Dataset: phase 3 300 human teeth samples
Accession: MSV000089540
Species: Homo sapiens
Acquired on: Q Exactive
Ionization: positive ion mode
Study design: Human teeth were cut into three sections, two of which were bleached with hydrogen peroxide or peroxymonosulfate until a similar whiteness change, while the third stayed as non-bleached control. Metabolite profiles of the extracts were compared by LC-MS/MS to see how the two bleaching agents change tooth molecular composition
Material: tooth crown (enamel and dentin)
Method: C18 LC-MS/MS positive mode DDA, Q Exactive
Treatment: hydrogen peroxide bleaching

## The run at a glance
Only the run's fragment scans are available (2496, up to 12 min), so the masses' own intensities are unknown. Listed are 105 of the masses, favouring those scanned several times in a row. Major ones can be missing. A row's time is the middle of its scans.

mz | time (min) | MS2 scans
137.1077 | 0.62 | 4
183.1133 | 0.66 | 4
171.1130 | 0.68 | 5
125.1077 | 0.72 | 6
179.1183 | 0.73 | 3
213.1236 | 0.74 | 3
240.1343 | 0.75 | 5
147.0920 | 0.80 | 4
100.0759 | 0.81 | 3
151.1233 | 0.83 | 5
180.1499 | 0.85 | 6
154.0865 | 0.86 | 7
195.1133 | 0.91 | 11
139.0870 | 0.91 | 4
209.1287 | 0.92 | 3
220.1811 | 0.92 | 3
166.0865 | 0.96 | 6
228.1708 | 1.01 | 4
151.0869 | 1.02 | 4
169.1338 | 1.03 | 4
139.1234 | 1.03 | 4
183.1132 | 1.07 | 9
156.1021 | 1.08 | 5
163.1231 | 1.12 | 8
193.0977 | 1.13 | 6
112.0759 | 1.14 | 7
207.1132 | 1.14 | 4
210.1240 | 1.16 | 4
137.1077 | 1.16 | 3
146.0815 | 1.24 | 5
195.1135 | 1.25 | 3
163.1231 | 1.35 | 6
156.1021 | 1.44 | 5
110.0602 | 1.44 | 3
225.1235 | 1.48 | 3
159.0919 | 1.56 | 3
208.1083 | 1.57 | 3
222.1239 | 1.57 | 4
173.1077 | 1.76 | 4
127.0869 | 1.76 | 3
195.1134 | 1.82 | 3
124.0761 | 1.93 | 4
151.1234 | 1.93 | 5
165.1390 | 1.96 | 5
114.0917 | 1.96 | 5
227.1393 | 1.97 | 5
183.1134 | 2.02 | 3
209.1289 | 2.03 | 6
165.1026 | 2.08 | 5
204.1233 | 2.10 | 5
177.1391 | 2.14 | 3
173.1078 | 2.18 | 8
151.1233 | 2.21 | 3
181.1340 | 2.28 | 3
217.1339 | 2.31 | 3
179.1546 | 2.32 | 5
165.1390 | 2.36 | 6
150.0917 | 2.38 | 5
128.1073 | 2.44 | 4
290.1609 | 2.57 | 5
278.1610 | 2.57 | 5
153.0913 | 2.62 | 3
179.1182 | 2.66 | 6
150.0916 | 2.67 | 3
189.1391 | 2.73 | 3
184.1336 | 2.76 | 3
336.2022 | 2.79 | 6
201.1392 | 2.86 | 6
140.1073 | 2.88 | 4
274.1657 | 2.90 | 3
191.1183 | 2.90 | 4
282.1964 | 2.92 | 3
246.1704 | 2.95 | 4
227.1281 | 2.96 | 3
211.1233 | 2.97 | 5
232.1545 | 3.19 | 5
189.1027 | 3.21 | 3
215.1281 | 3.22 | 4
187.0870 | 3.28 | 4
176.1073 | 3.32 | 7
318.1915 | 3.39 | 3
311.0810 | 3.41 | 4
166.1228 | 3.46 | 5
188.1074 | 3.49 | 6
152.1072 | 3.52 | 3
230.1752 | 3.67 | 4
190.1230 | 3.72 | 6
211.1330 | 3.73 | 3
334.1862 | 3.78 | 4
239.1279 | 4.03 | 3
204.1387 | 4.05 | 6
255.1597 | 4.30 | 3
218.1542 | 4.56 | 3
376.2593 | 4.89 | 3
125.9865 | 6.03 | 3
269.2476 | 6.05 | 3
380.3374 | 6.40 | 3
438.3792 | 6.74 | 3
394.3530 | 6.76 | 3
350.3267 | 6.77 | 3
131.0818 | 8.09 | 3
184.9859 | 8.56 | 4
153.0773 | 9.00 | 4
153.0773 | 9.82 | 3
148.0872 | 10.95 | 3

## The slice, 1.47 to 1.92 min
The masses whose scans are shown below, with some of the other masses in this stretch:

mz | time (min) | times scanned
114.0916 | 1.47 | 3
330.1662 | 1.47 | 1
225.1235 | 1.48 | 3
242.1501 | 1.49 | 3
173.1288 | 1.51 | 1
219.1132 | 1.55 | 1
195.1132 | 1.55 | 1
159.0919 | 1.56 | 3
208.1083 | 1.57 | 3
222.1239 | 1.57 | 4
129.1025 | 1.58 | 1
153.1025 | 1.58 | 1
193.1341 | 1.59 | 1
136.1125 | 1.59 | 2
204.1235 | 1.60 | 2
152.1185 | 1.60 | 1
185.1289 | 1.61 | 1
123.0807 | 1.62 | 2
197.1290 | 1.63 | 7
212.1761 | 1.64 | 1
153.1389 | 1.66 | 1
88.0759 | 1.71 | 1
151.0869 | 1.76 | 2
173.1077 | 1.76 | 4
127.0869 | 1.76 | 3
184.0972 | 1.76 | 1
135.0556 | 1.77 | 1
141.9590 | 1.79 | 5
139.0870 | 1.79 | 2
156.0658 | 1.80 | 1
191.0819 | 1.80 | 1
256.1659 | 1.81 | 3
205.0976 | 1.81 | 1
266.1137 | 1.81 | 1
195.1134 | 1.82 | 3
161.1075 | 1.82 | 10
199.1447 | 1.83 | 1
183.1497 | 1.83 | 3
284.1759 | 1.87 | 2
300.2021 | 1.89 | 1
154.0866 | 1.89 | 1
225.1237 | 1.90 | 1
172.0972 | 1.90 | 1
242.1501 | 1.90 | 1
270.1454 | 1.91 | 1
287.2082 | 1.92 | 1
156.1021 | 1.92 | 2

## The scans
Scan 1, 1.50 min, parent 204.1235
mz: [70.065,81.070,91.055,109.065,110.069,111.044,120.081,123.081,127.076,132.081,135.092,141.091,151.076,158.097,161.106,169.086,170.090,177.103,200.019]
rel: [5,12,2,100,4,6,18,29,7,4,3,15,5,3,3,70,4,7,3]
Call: Ion C9H18NO4+, likely [M+NH4]+ of C9H14O4; structure open. Estimated probability 0.96. Class: Lactones.
Peak formulas, by exact mass: 81.070: C6H9+; 109.065: C7H9O+; 111.044: C6H7O2+; 123.081: C8H11O+; 127.076: C7H11O2+; 141.091: C8H13O2+; 151.076: C9H11O2+; 169.086: C9H13O3+
Chance of each structure for C9H14O4 [M+NH4]+: 6% 3-(2,2-dimethyl-5-oxooxolan-3-yl)propanoic acid, CC1(C)OC(=O)CC1CCC(=O)O; 4% 3-hydroxy-5,5-dimethyl-3-(2-oxopropyl)oxolan-2-one, CC(=O)CC1(O)CC(C)(C)OC1=O; 90% not listed

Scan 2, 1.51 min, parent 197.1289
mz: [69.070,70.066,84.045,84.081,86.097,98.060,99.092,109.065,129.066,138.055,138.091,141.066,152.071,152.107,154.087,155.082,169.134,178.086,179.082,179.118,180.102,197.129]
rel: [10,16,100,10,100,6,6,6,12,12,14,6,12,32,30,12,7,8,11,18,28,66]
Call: Ion formula C10H17N2O2+; adduct and structure open. Estimated probability 0.98.
Peak formulas, by exact mass: 69.070: C5H9+; 70.066: C4H8N+; 84.045: C4H6NO+; 84.081: C5H10N+; 86.097: C5H12N+; 98.060: C5H8NO+; 99.092: C5H11N2+; 109.065: C7H9O+; 129.066: C5H9N2O2+; 138.055: C7H8NO2+; 138.091: C8H12NO+; 141.066: C6H9N2O2+; 152.071: C8H10NO2+; 152.107: C9H14NO+; 154.087: C8H12NO2+; 155.082: C7H11N2O2+; 169.134: C9H17N2O+; 179.118: C10H15N2O+; 180.102: C10H14NO2+; 197.129: C10H17N2O2+ precursor

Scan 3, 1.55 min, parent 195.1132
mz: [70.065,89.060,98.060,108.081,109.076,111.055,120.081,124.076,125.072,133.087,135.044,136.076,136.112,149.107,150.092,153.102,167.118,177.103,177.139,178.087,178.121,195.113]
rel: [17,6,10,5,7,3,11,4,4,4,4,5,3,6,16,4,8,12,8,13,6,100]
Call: Ion formula C10H15N2O2+; adduct and structure open. Estimated probability 1.00.
Peak formulas, by exact mass: 70.065: C4H8N+; 98.060: C5H8NO+; 108.081: C7H10N+; 109.076: C6H9N2+; 111.055: C5H7N2O+; 120.081: C8H10N+; 124.076: C7H10NO+; 125.072: C6H9N2O+; 135.044: C8H7O2+; 136.076: C8H10NO+; 136.112: C9H14N+; 149.107: C9H13N2+; 150.092: C9H12NO+; 153.102: C8H13N2O+; 167.118: C9H15N2O+; 177.103: C10H13N2O+; 178.087: C10H12NO2+; 195.113: C10H15N2O2+ precursor

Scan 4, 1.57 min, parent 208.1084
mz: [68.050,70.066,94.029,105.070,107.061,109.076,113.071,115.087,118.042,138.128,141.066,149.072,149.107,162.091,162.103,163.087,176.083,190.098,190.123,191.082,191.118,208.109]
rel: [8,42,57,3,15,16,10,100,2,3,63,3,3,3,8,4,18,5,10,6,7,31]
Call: Ion C10H14N3O2+, likely [M+H]+ of C10H13N3O2; structure open. Estimated probability 0.88. Class: Carboxylic acids and derivatives.
Peak formulas, by exact mass: 68.050: C4H6N+; 70.066: C4H8N+; 94.029: C5H4NO+; 107.061: C6H7N2+; 109.076: C6H9N2+; 113.071: C5H9N2O+; 115.087: C5H11N2O+; 141.066: C6H9N2O2+; 162.103: C9H12N3+; 163.087: C9H11N2O+; 176.083: C9H10N3O+; 190.098: C10H12N3O+; 191.082: C10H11N2O2+; 208.109: C10H14N3O2+ precursor
Chance of each structure for C10H13N3O2 [M+H]+: 35% N-(2-oxopiperidin-3-yl)-1H-pyrrole-2-carboxamide, O=C(NC1CCCNC1=O)c1ccc[nH]1; 7% 1-(1H-pyrrole-2-carbonyl)pyrrolidine-2-carboxamide, NC(=O)C1CCCN1C(=O)c1ccc[nH]1; 58% not listed

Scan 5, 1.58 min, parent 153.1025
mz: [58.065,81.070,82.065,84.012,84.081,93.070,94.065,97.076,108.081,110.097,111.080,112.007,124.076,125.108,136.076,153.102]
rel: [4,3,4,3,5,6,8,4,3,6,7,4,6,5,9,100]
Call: Ion formula C8H13N2O+; adduct and structure open. Estimated probability 1.00.
Peak formulas, by exact mass: 58.065: C3H8N+; 81.070: C6H9+; 82.065: C5H8N+; 84.081: C5H10N+; 93.070: C7H9+; 94.065: C6H8N+; 97.076: C5H9N2+; 108.081: C7H10N+; 110.097: C7H12N+; 111.080: C7H11O+; 124.076: C7H10NO+; 125.108: C7H13N2+; 136.076: C8H10NO+; 153.102: C8H13N2O+ precursor

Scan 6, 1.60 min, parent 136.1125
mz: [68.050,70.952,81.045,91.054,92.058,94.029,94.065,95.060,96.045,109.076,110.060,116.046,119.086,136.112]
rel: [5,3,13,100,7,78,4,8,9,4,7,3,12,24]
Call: Ion formula C9H14N+; adduct and structure open. Estimated probability 1.00. Class: Benzene and substituted derivatives.
Peak formulas, by exact mass: 68.050: C4H6N+; 91.054: C7H7+; 119.086: C9H11+; 136.112: C9H14N+ precursor

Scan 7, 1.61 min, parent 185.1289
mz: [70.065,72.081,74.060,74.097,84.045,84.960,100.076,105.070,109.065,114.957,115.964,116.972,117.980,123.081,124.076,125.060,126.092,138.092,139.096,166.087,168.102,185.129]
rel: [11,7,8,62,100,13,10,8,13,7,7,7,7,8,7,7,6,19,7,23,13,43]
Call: Ion C9H17N2O2+, likely [M+H]+ of C9H16N2O2; structure open. Estimated probability 0.86. Class: Carboxylic acids and derivatives.
Peak formulas, by exact mass: 70.065: C4H8N+; 72.081: C4H10N+; 74.060: C3H8NO+; 74.097: C4H12N+; 84.045: C4H6NO+; 100.076: C5H10NO+; 105.070: C8H9+; 109.065: C7H9O+; 123.081: C8H11O+; 124.076: C7H10NO+; 125.060: C7H9O2+; 126.092: C7H12NO+; 138.092: C8H12NO+; 168.102: C9H14NO2+; 185.129: C9H17N2O2+ precursor

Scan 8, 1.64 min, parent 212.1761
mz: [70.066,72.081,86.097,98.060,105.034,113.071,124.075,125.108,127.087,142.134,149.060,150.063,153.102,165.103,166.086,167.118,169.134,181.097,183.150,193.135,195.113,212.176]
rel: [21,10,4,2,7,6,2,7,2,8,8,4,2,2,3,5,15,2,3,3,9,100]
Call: Ion formula probably C11H22N3O+. Estimated probability 0.75.
Peak formulas, by exact mass: 70.066: C4H8N+; 72.081: C4H10N+; 86.097: C5H12N+; 98.060: C5H8NO+; 105.034: C7H5O+; 113.071: C5H9N2O+; 124.075: C7H10NO+; 125.108: C7H13N2+; 127.087: C6H11N2O+; 142.134: C7H16N3+; 153.102: C8H13N2O+; 167.118: C9H15N2O+; 169.134: C9H17N2O+; 183.150: C10H19N2O+; 212.176: C11H22N3O+ precursor

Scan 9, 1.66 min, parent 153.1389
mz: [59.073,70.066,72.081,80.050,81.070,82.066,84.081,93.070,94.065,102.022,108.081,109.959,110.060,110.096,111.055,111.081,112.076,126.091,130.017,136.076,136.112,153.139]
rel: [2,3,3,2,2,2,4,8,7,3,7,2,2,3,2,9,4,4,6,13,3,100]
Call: Ion formula C9H17N2+; adduct and structure open.

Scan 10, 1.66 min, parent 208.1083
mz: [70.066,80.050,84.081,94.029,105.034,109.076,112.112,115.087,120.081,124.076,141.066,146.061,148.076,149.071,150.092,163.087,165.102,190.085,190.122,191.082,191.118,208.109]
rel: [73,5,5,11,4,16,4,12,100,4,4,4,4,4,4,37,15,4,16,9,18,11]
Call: Ion formula C10H14N3O2+; adduct and structure open. Estimated probability 0.99.
Peak formulas, by exact mass: 70.066: C4H8N+; 80.050: C5H6N+; 84.081: C5H10N+; 94.029: C5H4NO+; 105.034: C7H5O+; 109.076: C6H9N2+; 115.087: C5H11N2O+; 120.081: C8H10N+; 124.076: C7H10NO+; 146.061: C9H8NO+; 163.087: C9H11N2O+; 165.102: C9H13N2O+; 191.082: C10H11N2O2+; 208.109: C10H14N3O2+ precursor

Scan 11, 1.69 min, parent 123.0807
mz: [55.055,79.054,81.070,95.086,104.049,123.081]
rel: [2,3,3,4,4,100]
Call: Ion C8H11O+, likely [M+H]+ of C8H10O; structure open. Estimated probability 0.78.
Peak formulas, by exact mass: 55.055: C4H7+; 79.054: C6H7+; 81.070: C6H9+; 95.086: C7H11+; 123.081: C8H11O+ precursor
Chance of each structure for C8H10O [M+H]+: 4% 1-methylbicyclo[3.2.0]hept-2-en-6-one, CC12C=CCC1C(=O)C2; 4% 1-methylbicyclo[2.2.1]hept-5-en-2-one, CC12C=CC(CC1=O)C2; 4% 4-methylbicyclo[2.2.1]hept-5-en-2-one, CC12C=CC(C1)C(=O)C2; 88% not listed

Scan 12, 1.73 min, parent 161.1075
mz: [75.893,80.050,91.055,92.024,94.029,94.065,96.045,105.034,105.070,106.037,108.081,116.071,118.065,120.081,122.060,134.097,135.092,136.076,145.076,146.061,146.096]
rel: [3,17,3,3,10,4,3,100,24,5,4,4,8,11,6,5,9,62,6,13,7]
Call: Ion formula probably C10H13N2+. Some main peaks are unassigned, so the spectrum may be mixed.

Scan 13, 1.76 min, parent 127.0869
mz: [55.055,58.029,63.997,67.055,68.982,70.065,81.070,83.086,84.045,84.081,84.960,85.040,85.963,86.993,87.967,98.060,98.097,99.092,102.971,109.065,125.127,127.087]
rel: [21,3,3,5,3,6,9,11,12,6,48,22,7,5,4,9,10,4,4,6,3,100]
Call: Ion C6H11N2O+, likely [M+H]+ of C6H10N2O; structure open.

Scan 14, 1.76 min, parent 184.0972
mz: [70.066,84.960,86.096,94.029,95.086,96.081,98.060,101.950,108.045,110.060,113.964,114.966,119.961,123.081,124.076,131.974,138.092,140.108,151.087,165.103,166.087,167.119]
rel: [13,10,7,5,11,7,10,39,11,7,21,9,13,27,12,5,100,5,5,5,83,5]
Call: Ion C9H14NO3+, likely [M+H]+ of C9H13NO3; structure open. Estimated probability 0.80.
Peak formulas, by exact mass: 70.066: C4H8N+; 86.096: C5H12N+; 94.029: C5H4NO+; 95.086: C7H11+; 96.081: C6H10N+; 98.060: C5H8NO+; 108.045: C6H6NO+; 110.060: C6H8NO+; 123.081: C8H11O+; 124.076: C7H10NO+; 138.092: C8H12NO+; 140.108: C8H14NO+; 166.087: C9H12NO2+

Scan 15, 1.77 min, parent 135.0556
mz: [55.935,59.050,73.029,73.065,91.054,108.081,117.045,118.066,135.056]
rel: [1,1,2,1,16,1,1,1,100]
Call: Ion formula C7H7N2O+; adduct and structure open.

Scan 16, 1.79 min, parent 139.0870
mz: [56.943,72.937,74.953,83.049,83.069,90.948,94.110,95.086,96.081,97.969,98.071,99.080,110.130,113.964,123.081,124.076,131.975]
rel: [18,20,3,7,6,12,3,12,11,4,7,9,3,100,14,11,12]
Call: Ion formula C7H11N2O+; adduct and structure open. A better scan would help confirm this. Some main peaks are unassigned, so the spectrum may be mixed.

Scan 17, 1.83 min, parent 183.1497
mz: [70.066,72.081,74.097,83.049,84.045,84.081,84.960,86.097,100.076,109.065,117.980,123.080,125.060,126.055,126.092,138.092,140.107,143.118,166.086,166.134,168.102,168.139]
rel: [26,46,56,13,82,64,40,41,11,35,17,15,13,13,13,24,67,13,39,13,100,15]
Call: Ion formula probably C10H19N2O+. A better scan would help confirm this. Estimated probability 0.86.
Peak formulas, by exact mass: 70.066: C4H8N+; 72.081: C4H10N+; 74.097: C4H12N+; 83.049: C5H7O+; 84.045: C4H6NO+; 84.081: C5H10N+; 86.097: C5H12N+; 100.076: C5H10NO+; 109.065: C7H9O+; 123.080: C8H11O+; 126.092: C7H12NO+; 138.092: C8H12NO+; 140.107: C8H14NO+; 143.118: C7H15N2O+

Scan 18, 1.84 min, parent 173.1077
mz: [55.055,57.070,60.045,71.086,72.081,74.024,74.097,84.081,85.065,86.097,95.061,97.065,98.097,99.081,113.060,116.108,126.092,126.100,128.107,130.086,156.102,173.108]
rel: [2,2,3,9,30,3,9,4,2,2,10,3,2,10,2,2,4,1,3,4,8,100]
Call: Ion formula probably C11H13N2+.

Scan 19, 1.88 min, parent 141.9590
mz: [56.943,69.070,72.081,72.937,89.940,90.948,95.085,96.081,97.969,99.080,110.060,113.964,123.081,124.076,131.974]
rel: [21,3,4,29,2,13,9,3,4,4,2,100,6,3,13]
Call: Probably not a sample metabolite as such: iron adduct ion, FeC3H4NO2+. Estimated probability 0.97.

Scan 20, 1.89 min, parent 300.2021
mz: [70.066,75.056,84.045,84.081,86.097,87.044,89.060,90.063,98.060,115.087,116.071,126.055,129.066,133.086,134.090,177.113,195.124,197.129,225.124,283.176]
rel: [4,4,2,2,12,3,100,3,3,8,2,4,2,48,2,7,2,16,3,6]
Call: Likely Hexaethylene glycol, OCCOCCOCCOCCOCCOCCO (C12H26O7, [M+NH4]+). Estimated probability 0.71.
Peak formulas, by exact mass: 89.060: C4H9O2+ from *CCOCCO; 133.086: C6H13O3+ from *CCOCCOCCO; 283.176: C12H27O7+
Chance of each structure for C12H26O7 [M+NH4]+: 71% Hexaethylene glycol, OCCOCCOCCOCCOCCOCCO; 29% not listed

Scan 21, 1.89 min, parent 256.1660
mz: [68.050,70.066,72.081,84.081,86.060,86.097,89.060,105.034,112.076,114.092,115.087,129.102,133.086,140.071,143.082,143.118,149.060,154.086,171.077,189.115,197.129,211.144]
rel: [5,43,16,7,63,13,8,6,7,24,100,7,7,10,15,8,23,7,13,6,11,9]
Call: Ion formula probably C12H22N3O3+. Estimated probability 0.82. Class: Carboxylic acids and derivatives.
Peak formulas, by exact mass: 68.050: C4H6N+; 70.066: C4H8N+; 72.081: C4H10N+; 84.081: C5H10N+; 86.060: C4H8NO+; 86.097: C5H12N+; 105.034: C7H5O+; 112.076: C6H10NO+; 114.092: C6H12NO+; 115.087: C5H11N2O+; 129.102: C6H13N2O+; 140.071: C7H10NO2+; 143.082: C6H11N2O2+; 143.118: C7H15N2O+; 149.060: C9H9O2+; 154.086: C8H12NO2+; 171.077: C7H11N2O3+; 197.129: C10H17N2O2+; 211.144: C11H19N2O2+

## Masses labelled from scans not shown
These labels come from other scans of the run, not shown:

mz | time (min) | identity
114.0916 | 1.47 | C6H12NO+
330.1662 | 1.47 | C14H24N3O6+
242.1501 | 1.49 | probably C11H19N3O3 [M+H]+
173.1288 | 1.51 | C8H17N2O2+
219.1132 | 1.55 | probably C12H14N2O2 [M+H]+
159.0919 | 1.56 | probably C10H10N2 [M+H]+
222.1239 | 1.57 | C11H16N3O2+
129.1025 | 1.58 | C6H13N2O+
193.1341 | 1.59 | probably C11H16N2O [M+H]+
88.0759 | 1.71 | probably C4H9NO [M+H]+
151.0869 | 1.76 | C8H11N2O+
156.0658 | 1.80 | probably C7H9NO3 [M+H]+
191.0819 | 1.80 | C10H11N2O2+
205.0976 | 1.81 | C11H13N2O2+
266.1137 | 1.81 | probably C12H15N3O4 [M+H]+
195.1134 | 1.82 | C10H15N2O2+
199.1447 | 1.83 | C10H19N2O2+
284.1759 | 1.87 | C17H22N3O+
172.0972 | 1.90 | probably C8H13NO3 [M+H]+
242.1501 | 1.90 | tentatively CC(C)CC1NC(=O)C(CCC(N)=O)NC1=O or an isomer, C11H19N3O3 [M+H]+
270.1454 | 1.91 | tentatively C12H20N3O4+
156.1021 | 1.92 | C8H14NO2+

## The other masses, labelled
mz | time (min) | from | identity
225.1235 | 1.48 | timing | probably [M+H-NH3]+ of the molecule that gives 242.1501 (C11H19N3O3)
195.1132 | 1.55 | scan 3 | C10H15N2O2+
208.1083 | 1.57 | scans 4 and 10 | probably C10H13N3O2 [M+H]+
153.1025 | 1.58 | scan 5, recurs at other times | C8H13N2O+ (perhaps background, or a peak's tail)
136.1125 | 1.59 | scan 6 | C9H14N+
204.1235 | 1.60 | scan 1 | probably C9H14O4 [M+NH4]+
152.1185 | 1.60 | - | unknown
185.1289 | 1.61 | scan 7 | probably C9H16N2O2 [M+H]+
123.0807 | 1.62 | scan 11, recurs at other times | probably C8H10O [M+H]+ (perhaps background, or a peak's tail)
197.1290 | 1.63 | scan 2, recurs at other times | C10H17N2O2+ (perhaps background, or a peak's tail)
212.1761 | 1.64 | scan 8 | tentatively C11H22N3O+
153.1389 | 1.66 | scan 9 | probably C9H17N2+
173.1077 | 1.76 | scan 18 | tentatively C11H13N2+
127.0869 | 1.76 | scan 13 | probably C6H10N2O [M+H]+
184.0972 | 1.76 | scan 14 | probably C9H13NO3 [M+H]+
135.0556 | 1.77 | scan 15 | probably C7H7N2O+
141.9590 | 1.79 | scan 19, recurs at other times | probably an iron adduct ion (perhaps background, or a peak's tail)
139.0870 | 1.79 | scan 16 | probably C7H11N2O+ (the spectrum may be mixed)
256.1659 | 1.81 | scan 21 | tentatively C12H22N3O3+
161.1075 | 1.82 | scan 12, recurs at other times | tentatively C10H13N2+ (the spectrum may be mixed) (perhaps background, or a peak's tail)
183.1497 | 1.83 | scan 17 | tentatively C10H19N2O+
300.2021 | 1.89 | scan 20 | likely Hexaethylene glycol, C12H26O7 [M+NH4]+, usually a lab contaminant
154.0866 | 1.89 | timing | probably [M+H-H2O]+ of the molecule that gives 172.0972 (C8H13NO3)
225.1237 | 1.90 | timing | probably [M+H-NH3]+ of the molecule that gives 242.1501 (tentatively CC(C)CC1NC(=O)C(CCC(N)=O)NC1=O or an isomer)
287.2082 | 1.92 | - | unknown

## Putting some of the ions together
- At 1.49 min, 2 masses probably come from one molecule, C11H19N3O3: 242.1501 [M+H]+ and 225.1235 [M+H-NH3]+.
- At 1.90 min, 2 masses probably come from one molecule, C8H13NO3: 172.0972 [M+H]+ and 154.0866 [M+H-H2O]+.
- At 1.90 min, 2 masses probably come from one molecule, tentatively CC(C)CC1NC(=O)C(CCC(N)=O)NC1=O or an isomer (C11H19N3O3): 242.1501 [M+H]+ and 225.1237 [M+H-NH3]+.